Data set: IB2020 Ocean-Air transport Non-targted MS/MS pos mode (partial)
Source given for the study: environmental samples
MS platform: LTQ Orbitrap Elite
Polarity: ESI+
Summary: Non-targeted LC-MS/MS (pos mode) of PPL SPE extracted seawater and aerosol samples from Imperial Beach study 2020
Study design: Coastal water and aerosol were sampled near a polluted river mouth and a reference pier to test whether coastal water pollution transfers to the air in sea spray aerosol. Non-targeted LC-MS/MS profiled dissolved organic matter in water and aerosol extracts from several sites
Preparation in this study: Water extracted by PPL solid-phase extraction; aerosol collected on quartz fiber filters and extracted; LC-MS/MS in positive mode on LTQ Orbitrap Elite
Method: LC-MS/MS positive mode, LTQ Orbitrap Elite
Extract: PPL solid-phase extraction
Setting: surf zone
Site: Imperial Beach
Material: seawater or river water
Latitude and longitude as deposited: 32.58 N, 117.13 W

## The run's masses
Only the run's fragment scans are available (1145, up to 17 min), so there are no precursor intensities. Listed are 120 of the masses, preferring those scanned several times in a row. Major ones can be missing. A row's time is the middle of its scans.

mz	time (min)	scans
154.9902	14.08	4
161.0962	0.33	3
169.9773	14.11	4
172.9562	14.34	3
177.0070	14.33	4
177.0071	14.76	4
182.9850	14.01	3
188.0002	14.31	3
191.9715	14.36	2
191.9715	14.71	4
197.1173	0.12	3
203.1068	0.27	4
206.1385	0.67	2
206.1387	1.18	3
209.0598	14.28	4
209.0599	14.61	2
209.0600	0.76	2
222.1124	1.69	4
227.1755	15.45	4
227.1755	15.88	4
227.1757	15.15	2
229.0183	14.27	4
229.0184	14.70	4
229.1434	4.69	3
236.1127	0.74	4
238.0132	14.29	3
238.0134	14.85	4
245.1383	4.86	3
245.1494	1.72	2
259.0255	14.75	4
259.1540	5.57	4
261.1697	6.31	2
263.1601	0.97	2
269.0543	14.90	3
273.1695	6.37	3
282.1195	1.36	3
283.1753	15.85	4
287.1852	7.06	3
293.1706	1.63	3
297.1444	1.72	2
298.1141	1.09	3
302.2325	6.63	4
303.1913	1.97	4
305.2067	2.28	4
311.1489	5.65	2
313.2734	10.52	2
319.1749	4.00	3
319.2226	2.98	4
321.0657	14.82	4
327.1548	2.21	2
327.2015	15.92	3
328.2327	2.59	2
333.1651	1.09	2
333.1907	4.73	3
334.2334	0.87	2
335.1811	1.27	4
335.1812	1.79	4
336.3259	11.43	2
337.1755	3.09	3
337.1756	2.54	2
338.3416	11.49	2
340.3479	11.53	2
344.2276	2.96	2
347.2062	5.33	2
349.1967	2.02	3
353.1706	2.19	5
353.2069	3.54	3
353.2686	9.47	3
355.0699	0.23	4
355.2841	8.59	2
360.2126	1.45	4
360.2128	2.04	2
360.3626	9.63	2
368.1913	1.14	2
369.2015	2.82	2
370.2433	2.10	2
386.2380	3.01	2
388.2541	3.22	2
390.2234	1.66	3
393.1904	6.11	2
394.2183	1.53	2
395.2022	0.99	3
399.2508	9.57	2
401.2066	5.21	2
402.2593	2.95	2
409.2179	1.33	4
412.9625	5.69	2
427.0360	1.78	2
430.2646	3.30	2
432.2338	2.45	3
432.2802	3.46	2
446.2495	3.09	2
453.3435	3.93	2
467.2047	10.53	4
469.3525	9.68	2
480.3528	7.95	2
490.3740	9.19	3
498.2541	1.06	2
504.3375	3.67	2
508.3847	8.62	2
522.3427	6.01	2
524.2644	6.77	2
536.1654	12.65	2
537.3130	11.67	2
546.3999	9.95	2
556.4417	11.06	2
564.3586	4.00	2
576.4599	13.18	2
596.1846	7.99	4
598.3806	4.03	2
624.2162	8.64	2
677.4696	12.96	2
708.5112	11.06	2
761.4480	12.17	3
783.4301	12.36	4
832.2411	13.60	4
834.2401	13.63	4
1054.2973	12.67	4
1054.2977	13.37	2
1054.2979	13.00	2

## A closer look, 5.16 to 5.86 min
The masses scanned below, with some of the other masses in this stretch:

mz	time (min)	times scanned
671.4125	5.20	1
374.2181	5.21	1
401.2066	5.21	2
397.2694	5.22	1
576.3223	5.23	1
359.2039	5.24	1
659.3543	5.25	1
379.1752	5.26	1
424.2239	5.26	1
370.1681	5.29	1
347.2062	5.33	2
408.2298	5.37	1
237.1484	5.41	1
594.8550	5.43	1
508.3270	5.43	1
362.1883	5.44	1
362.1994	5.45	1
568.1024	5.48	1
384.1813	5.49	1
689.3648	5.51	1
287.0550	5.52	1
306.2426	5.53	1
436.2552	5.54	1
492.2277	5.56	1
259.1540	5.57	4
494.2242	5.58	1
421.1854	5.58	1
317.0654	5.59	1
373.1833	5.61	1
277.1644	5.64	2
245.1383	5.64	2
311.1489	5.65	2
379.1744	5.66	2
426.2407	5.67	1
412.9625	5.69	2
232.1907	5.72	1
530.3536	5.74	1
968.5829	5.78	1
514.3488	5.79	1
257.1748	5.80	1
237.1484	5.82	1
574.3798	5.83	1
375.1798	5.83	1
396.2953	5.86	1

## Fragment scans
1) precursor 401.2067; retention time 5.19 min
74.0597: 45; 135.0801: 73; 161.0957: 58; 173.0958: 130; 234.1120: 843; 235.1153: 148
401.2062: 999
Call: C22H29N2O5+; most likely C22H28N2O5 as [M+H]+. No structure assigned.
Assigned peaks: m/z 401.2062 C22H29N2O5+ (precursor) | m/z 234.1120 C13H16NO3+ | m/z 173.0958 C12H13O+ | m/z 161.0957 C11H13O+ | m/z 135.0801 C9H11O+ | m/z 74.0597 C3H8NO+
Candidates for C22H28N2O5 [M+H]+, with the chance of each: CC(Cc1ccc(OCC2CNC(=O)O2)cc1)NCC(O)COc1ccccc1 (in silico) 0.20 | something else 0.80

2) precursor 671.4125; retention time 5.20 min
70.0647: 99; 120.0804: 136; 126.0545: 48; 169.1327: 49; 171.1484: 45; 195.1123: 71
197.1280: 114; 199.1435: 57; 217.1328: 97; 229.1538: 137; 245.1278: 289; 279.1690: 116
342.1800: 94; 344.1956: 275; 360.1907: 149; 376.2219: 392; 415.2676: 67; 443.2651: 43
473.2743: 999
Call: [M+H]+ of C35H54N6O7; a weak lead is CC(C)CC(NC(=O)C(Cc1ccccc1)NC(=O)C1CCCN1C(=O)C1CCCN1C(=O)C(NC(=O)C(N)C(C)C)C(C)C)C(=O)O or something close to it. Class: Polypeptides.
Assigned peaks: m/z 473.2743 C25H37N4O5+ | m/z 376.2219 C20H30N3O4+ | m/z 360.1907 C19H26N3O4+ | m/z 344.1956 C19H26N3O3+ | m/z 342.1800 C19H24N3O3+ | m/z 279.1690 C15H23N2O3+ | m/z 245.1278 C14H17N2O2+ | m/z 229.1538 C11H21N2O3+ | m/z 217.1328 C13H17N2O+ | m/z 199.1435 C10H19N2O2+ | m/z 197.1280 C10H17N2O2+ | m/z 195.1123 C10H15N2O2+ | m/z 171.1484 C9H19N2O+ | m/z 169.1327 C9H17N2O+ | m/z 126.0545 C6H8NO2+ | m/z 120.0804 C8H10N+ | m/z 70.0647 C4H8N+

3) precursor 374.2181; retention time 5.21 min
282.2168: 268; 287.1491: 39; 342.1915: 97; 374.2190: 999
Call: Losses from the precursor: CH4O to 342.1915.

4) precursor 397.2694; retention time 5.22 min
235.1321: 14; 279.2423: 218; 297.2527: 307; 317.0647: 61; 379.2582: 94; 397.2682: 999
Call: Best ion formula, uncertain: C21H37N2O5+.
Assigned peaks: m/z 397.2682 C21H37N2O5+ (precursor) | m/z 379.2582 C21H35N2O4+ | m/z 297.2527 C17H33N2O2+ | m/z 279.2423 C17H31N2O+ | m/z 235.1321 C14H19O3+

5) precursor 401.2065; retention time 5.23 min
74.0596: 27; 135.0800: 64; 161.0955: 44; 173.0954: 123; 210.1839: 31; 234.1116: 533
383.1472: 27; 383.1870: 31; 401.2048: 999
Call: C22H29N2O5+; most likely C22H28N2O5 as [M+H]+. No structure assigned. A better scan would help confirm this.
Assigned peaks: m/z 401.2048 C22H29N2O5+ (precursor) | m/z 234.1116 C13H16NO3+ | m/z 210.1839 C13H24NO+ | m/z 173.0954 C12H13O+ | m/z 161.0955 C11H13O+ | m/z 135.0800 C9H11O+ | m/z 74.0596 C3H8NO+
Candidates for C22H28N2O5 [M+H]+, with the chance of each: CC(Cc1ccc(OCC2CNC(=O)O2)cc1)NCC(O)COc1ccccc1 (in silico) 0.16 | something else 0.84

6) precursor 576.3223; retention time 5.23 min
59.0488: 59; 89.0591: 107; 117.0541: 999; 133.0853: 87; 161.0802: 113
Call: C24H50NO14+; most likely C24H46O14 as [M+NH4]+. No structure assigned. Class: Carboxylic acids and derivatives.
Assigned peaks: m/z 161.0802 C7H13O4+ | m/z 133.0853 C6H13O3+ | m/z 117.0541 C5H9O3+ | m/z 89.0591 C4H9O2+ | m/z 59.0488 C3H7O+
Candidates for C24H46O14 [M+NH4]+, with the chance of each: O=C(O)CCOCCOCCOCCOCCOCCOCCOCCOCCOCCOCCC(=O)O 0.24 | COC(=O)COCCOCCOCCOCCOCCOCCOCCOCCOCCOCC(=O)OC 0.22 | something else 0.54

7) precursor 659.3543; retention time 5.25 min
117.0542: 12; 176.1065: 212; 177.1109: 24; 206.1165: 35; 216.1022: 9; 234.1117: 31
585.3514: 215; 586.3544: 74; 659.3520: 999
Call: Losses from the precursor: C2H2O3 to 585.3514. Low-mass fragments fit 117.0542 C5H9O3+.

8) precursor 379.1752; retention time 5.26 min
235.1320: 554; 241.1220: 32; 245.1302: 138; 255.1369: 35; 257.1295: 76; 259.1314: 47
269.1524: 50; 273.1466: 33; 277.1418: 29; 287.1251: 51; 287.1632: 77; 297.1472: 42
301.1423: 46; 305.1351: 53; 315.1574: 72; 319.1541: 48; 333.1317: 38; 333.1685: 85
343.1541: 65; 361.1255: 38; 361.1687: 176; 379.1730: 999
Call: C20H27O7+; most likely C20H26O7 as [M+H]+. No structure assigned.
Assigned peaks: m/z 379.1730 C20H27O7+ (precursor) | m/z 333.1685 C19H25O5+ | m/z 333.1317 C18H21O6+ | m/z 315.1574 C19H23O4+ | m/z 301.1423 C18H21O4+ | m/z 297.1472 C19H21O3+ | m/z 287.1632 C18H23O3+ | m/z 277.1418 C16H21O4+ | m/z 273.1466 C17H21O3+ | m/z 269.1524 C18H21O2+ | m/z 259.1314 C16H19O3+ | m/z 255.1369 C17H19O2+ | m/z 241.1220 C16H17O2+ | m/z 235.1320 C14H19O3+

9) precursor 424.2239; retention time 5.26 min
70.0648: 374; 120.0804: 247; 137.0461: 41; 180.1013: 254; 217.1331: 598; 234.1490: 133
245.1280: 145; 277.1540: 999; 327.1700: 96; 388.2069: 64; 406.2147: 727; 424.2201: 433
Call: Best ion formula, uncertain: C23H35ClNO4+. A better scan would help confirm this.

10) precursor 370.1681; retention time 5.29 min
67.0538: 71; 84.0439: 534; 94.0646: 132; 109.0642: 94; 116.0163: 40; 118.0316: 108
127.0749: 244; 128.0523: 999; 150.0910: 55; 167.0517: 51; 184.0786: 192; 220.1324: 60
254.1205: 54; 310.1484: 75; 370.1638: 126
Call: C18H28NO5S+; most likely C18H27NO5S as [M+H]+. No structure assigned.
Assigned peaks: m/z 370.1638 C18H28NO5S+ (precursor) | m/z 254.1205 C13H20NO2S+ | m/z 220.1324 C13H18NO2+ | m/z 184.0786 C9H14NOS+ | m/z 167.0517 C9H11OS+ | m/z 150.0910 C9H12NO+ | m/z 128.0523 C6H10NS+ | m/z 127.0749 C7H11O2+ | m/z 118.0316 C4H8NOS+ | m/z 116.0163 C4H6NOS+ | m/z 109.0642 C7H9O+ | m/z 94.0646 C6H8N+ | m/z 84.0439 C4H6NO+ | m/z 67.0538 C5H7+

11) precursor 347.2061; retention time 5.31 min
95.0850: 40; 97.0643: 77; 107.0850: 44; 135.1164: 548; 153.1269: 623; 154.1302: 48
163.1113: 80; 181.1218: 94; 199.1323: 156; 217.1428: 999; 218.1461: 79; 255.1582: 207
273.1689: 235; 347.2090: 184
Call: C17H31O7+; most likely C17H30O7 as [M+H]+. No structure assigned.
Assigned peaks: m/z 347.2090 C17H31O7+ (precursor) | m/z 273.1689 C14H25O5+ | m/z 255.1582 C14H23O4+ | m/z 217.1428 C11H21O4+ | m/z 199.1323 C11H19O3+ | m/z 181.1218 C11H17O2+ | m/z 163.1113 C11H15O+ | m/z 153.1269 C10H17O+ | m/z 135.1164 C10H15+ | m/z 107.0850 C8H11+ | m/z 97.0643 C6H9O+ | m/z 95.0850 C7H11+

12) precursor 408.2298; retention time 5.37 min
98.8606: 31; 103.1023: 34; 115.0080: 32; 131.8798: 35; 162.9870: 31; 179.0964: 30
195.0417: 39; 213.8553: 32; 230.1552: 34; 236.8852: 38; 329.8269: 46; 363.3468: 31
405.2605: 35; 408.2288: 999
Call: Best ion formula, uncertain: C23H35ClNO3+. A better scan would help confirm this.

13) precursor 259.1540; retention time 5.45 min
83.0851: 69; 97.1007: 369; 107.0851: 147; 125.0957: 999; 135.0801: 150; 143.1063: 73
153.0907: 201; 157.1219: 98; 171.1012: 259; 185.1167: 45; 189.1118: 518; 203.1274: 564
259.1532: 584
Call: Composition C13H23O5+; not identified further.
Assigned peaks: m/z 259.1532 C13H23O5+ (precursor) | m/z 203.1274 C10H19O4+ | m/z 189.1118 C9H17O4+ | m/z 185.1167 C10H17O3+ | m/z 171.1012 C9H15O3+ | m/z 157.1219 C9H17O2+ | m/z 153.0907 C9H13O2+ | m/z 143.1063 C8H15O2+ | m/z 135.0801 C9H11O+ | m/z 125.0957 C8H13O+ | m/z 107.0851 C8H11+ | m/z 97.1007 C7H13+ | m/z 83.0851 C6H11+

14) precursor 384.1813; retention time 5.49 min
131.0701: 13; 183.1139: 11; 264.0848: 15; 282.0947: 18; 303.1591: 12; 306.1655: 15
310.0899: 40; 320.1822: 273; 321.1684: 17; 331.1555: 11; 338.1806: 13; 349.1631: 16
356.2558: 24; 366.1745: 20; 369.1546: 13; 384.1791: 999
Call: Best ion formula, uncertain: C17H31NNaO5S+. This ion alone may not settle the call.
Assigned peaks: m/z 384.1791 C17H31NNaO5S+ (precursor) | m/z 331.1555 C16H27O5S+ | m/z 320.1822 C16H27NNaO4+ | m/z 306.1655 C15H25NNaO4+ | m/z 303.1591 C13H28NaO4S+ | m/z 131.0701 C6H11O3+

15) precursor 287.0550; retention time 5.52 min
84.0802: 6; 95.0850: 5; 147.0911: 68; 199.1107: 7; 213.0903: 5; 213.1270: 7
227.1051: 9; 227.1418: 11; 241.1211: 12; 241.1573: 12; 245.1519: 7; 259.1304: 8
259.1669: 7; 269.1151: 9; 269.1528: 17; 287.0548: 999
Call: Low-mass fragments fit 84.0802 C5H10N+.

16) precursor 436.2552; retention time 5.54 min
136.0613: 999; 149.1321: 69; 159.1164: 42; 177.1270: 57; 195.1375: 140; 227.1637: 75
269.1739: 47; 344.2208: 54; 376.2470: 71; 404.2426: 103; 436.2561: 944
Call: Low-mass fragments fit 149.1321 C11H17+, 136.0613 C5H6N5+. Possible markers: 136.0613 (protonated adenine). Tentative formulas, best first: C21H34N5O5+ 0.18.

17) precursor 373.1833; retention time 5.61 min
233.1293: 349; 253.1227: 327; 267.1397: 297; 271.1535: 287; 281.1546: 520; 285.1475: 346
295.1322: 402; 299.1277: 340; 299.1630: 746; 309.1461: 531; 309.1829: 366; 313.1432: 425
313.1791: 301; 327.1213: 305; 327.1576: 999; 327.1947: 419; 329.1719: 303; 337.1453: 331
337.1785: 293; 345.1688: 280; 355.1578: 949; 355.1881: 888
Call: No annotation.

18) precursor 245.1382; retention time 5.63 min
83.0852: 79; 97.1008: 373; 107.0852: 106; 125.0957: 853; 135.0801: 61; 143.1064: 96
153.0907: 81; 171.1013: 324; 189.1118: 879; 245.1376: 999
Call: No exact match. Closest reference: Diethyl 2-methyl-3-oxosuccinate, CCOC(=O)C(=O)C(C)C(=O)OCC ([M+H]+ 203.0914), shifted by +42.0470 (+C3H6). (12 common, 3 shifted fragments) Likely C12H20O5, observed as [M+H]+. The formula is firmer than the structure.
Assigned peaks: m/z 245.1376 C12H21O5+ (precursor) | m/z 189.1118 C9H17O4+ | m/z 171.1013 C9H15O3+ | m/z 153.0907 C9H13O2+ | m/z 135.0801 C9H11O+ | m/z 125.0957 C8H13O+ | m/z 107.0852 C8H11+ | m/z 97.1008 C7H13+ | m/z 83.0852 C6H11+

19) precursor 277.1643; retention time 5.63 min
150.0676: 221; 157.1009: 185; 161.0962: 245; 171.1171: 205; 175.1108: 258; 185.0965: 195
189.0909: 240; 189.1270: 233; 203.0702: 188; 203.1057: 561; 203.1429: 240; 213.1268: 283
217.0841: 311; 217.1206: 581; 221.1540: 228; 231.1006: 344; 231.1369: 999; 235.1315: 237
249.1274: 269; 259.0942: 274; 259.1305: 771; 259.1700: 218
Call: Best ion formula, uncertain: C13H25O6+. This ion alone may not settle the call.

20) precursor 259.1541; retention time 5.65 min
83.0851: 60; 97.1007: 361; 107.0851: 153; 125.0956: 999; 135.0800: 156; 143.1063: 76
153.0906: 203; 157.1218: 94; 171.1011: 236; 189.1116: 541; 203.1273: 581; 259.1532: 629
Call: C13H23O5+; most likely C13H22O5 as [M+H]+. No structure assigned.
Assigned peaks: m/z 259.1532 C13H23O5+ (precursor) | m/z 203.1273 C10H19O4+ | m/z 189.1116 C9H17O4+ | m/z 171.1011 C9H15O3+ | m/z 157.1218 C9H17O2+ | m/z 153.0906 C9H13O2+ | m/z 143.1063 C8H15O2+ | m/z 135.0800 C9H11O+ | m/z 125.0956 C8H13O+ | m/z 107.0851 C8H11+ | m/z 97.1007 C7H13+ | m/z 83.0851 C6H11+
Candidates for C13H22O5 [M+H]+, with the chance of each: COC(=O)CCCCCCCC(=O)OCC1CO1 (in silico) 0.05 | 9-[(3-methyloxiran-2-yl)methoxy]-9-oxononanoic acid, CC1OC1COC(=O)CCCCCCCC(=O)O 0.04 | 10-(oxiran-2-ylmethoxy)-10-oxodecanoic acid, O=C(O)CCCCCCCCC(=O)OCC1CO1 0.03 | something else 0.88

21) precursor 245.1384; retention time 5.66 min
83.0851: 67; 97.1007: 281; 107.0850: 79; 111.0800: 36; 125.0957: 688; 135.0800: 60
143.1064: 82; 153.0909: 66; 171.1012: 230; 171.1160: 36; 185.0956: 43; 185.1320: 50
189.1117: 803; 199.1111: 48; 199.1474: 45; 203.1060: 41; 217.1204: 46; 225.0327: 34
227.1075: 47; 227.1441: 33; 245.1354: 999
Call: Level 3: related to the [M+H]+ ion of Diethyl 2-methyl-3-oxosuccinate, CCOC(=O)C(=O)C(C)C(=O)OCC, with +C3H6 (+42.0470 Da). 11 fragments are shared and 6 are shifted. Ion C12H21O5+, neutral C12H20O5. The formula is firmer than the structure.
Assigned peaks: m/z 245.1354 C12H21O5+ (precursor) | m/z 189.1117 C9H17O4+ | m/z 171.1012 C9H15O3+ | m/z 153.0909 C9H13O2+ | m/z 135.0800 C9H11O+ | m/z 125.0957 C8H13O+ | m/z 111.0800 C7H11O+ | m/z 107.0850 C8H11+ | m/z 97.1007 C7H13+ | m/z 83.0851 C6H11+

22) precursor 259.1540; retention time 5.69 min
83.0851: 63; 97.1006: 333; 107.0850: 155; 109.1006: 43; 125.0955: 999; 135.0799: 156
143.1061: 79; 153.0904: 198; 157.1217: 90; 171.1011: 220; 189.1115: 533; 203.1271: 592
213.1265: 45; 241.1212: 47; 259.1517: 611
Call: C13H23O5+; most likely C13H22O5 as [M+H]+. No structure assigned.
Assigned peaks: m/z 259.1517 C13H23O5+ (precursor) | m/z 203.1271 C10H19O4+ | m/z 189.1115 C9H17O4+ | m/z 171.1011 C9H15O3+ | m/z 157.1217 C9H17O2+ | m/z 153.0904 C9H13O2+ | m/z 143.1061 C8H15O2+ | m/z 135.0799 C9H11O+ | m/z 125.0955 C8H13O+ | m/z 109.1006 C8H13+ | m/z 107.0850 C8H11+ | m/z 97.1006 C7H13+ | m/z 83.0851 C6H11+

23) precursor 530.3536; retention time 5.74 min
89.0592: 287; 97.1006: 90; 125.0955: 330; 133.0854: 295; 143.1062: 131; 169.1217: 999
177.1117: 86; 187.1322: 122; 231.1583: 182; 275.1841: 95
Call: C24H52NO11+; most likely C24H48O11 as [M+NH4]+. No structure assigned.
Assigned peaks: m/z 275.1841 C14H27O5+ | m/z 231.1583 C12H23O4+ | m/z 187.1322 C10H19O3+ | m/z 177.1117 C8H17O4+ | m/z 169.1217 C10H17O2+ | m/z 143.1062 C8H15O2+ | m/z 133.0854 C6H13O3+ | m/z 125.0955 C8H13O+ | m/z 97.1006 C7H13+ | m/z 89.0592 C4H9O2+

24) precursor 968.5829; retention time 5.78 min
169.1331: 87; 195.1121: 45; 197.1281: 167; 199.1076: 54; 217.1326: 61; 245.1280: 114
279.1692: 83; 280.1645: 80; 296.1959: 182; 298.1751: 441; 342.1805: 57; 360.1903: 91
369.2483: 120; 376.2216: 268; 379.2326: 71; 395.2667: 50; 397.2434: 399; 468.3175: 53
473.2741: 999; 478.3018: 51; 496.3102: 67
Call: [M+H]+ of C49H77N9O11; a weak lead is CC(C)CC(NC(=O)C(Cc1ccccc1)NC(=O)C1CCCN1C(=O)C1CCCN1C(=O)C(NC(=O)C(NC(=O)C(NC(=O)C1CCCN1C(=O)C(N)C(C)O)C(C)C)C(C)C)C(C)C)C(=O)O or something close to it. Class: Polypeptides.
Assigned peaks: m/z 395.2667 C25H35N2O2+ | m/z 376.2216 C20H30N3O4+ | m/z 360.1903 C19H26N3O4+ | m/z 342.1805 C19H24N3O3+ | m/z 298.1751 C14H24N3O4+ | m/z 296.1959 C15H26N3O3+ | m/z 280.1645 C14H22N3O3+ | m/z 279.1692 C15H23N2O3+ | m/z 245.1280 C14H17N2O2+ | m/z 217.1326 C13H17N2O+ | m/z 199.1076 C9H15N2O3+ | m/z 197.1281 C10H17N2O2+ | m/z 195.1121 C10H15N2O2+ | m/z 169.1331 C9H17N2O+
Candidates for C49H77N9O11 [M+H]+, with the chance of each: CC(C)CC(NC(=O)C(Cc1ccccc1)NC(=O)C1CCCN1C(=O)C1CCCN1C(=O)C(NC(=O)C(NC(=O)C(NC(=O)C1CCCN1C(=O)C(N)C(C)O)C(C)C)C(C)C)C(C)C)C(=O)O 0.29 | something else 0.71

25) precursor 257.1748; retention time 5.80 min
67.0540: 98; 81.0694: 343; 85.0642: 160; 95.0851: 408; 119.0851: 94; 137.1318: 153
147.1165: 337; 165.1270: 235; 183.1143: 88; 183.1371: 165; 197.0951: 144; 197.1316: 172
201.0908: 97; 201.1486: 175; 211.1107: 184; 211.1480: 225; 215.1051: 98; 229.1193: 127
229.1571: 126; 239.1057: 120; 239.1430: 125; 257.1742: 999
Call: Best ion formula, uncertain: C14H25O4+.
Assigned peaks: m/z 257.1742 C14H25O4+ (precursor) | m/z 201.1486 C11H21O3+ | m/z 183.1371 C11H19O2+ | m/z 165.1270 C11H17O+ | m/z 147.1165 C11H15+ | m/z 137.1318 C10H17+ | m/z 119.0851 C9H11+ | m/z 95.0851 C7H11+ | m/z 85.0642 C5H9O+ | m/z 81.0694 C6H9+ | m/z 67.0540 C5H7+

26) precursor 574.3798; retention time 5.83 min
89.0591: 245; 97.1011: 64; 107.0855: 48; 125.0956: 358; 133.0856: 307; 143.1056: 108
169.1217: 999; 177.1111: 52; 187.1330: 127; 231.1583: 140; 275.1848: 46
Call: C26H56NO12+; most likely C26H52O12 as [M+NH4]+. No structure assigned.
Assigned peaks: m/z 275.1848 C14H27O5+ | m/z 231.1583 C12H23O4+ | m/z 187.1330 C10H19O3+ | m/z 177.1111 C8H17O4+ | m/z 169.1217 C10H17O2+ | m/z 143.1056 C8H15O2+ | m/z 133.0856 C6H13O3+ | m/z 125.0956 C8H13O+ | m/z 107.0855 C8H11+ | m/z 97.1011 C7H13+ | m/z 89.0591 C4H9O2+

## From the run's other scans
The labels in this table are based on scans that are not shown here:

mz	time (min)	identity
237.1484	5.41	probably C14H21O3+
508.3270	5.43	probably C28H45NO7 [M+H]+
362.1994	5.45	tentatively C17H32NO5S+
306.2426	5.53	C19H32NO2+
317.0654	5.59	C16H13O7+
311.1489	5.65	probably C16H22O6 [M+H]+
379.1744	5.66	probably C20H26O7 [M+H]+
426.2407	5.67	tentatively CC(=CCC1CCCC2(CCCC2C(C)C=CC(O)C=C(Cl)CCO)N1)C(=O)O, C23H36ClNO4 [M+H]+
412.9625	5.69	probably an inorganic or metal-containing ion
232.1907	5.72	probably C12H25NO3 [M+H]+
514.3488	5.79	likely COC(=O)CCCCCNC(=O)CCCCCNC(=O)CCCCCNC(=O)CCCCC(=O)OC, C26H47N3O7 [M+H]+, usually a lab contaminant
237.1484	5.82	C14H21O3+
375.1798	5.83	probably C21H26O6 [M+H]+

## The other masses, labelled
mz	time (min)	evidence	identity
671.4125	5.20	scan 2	tentatively CC(C)CC(NC(=O)C(Cc1ccccc1)NC(=O)C1CCCN1C(=O)C1CCCN1C(=O)C(NC(=O)C(N)C(C)C)C(C)C)C(=O)O or an isomer, C35H54N6O7 [M+H]+
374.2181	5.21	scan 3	unknown
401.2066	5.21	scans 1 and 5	probably C22H28N2O5 [M+H]+
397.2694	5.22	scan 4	tentatively C21H37N2O5+
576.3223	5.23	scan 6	probably C24H46O14 [M+NH4]+
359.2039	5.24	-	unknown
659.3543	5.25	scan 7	unknown
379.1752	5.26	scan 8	probably C20H26O7 [M+H]+
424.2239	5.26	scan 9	tentatively C23H35ClNO4+
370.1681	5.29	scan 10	probably C18H27NO5S [M+H]+
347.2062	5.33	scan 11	probably C17H30O7 [M+H]+
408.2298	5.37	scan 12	tentatively C23H35ClNO3+
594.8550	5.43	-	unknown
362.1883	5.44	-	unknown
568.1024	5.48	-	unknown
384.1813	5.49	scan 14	tentatively C17H31NNaO5S+
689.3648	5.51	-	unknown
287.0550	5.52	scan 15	unknown
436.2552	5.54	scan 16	unknown
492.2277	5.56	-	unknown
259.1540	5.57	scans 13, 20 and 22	probably C13H22O5 [M+H]+
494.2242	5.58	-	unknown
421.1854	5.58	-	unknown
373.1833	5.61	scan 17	unknown
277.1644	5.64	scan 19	tentatively C13H25O6+
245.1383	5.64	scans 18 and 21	probably C12H20O5 [M+H]+
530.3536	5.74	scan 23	probably C24H48O11 [M+NH4]+
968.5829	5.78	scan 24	tentatively CC(C)CC(NC(=O)C(Cc1ccccc1)NC(=O)C1CCCN1C(=O)C1CCCN1C(=O)C(NC(=O)C(NC(=O)C(NC(=O)C1CCCN1C(=O)C(N)C(C)O)C(C)C)C(C)C)C(C)C)C(=O)O or an isomer, C49H77N9O11 [M+H]+
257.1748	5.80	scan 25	tentatively C14H25O4+
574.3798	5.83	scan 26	probably C26H52O12 [M+NH4]+
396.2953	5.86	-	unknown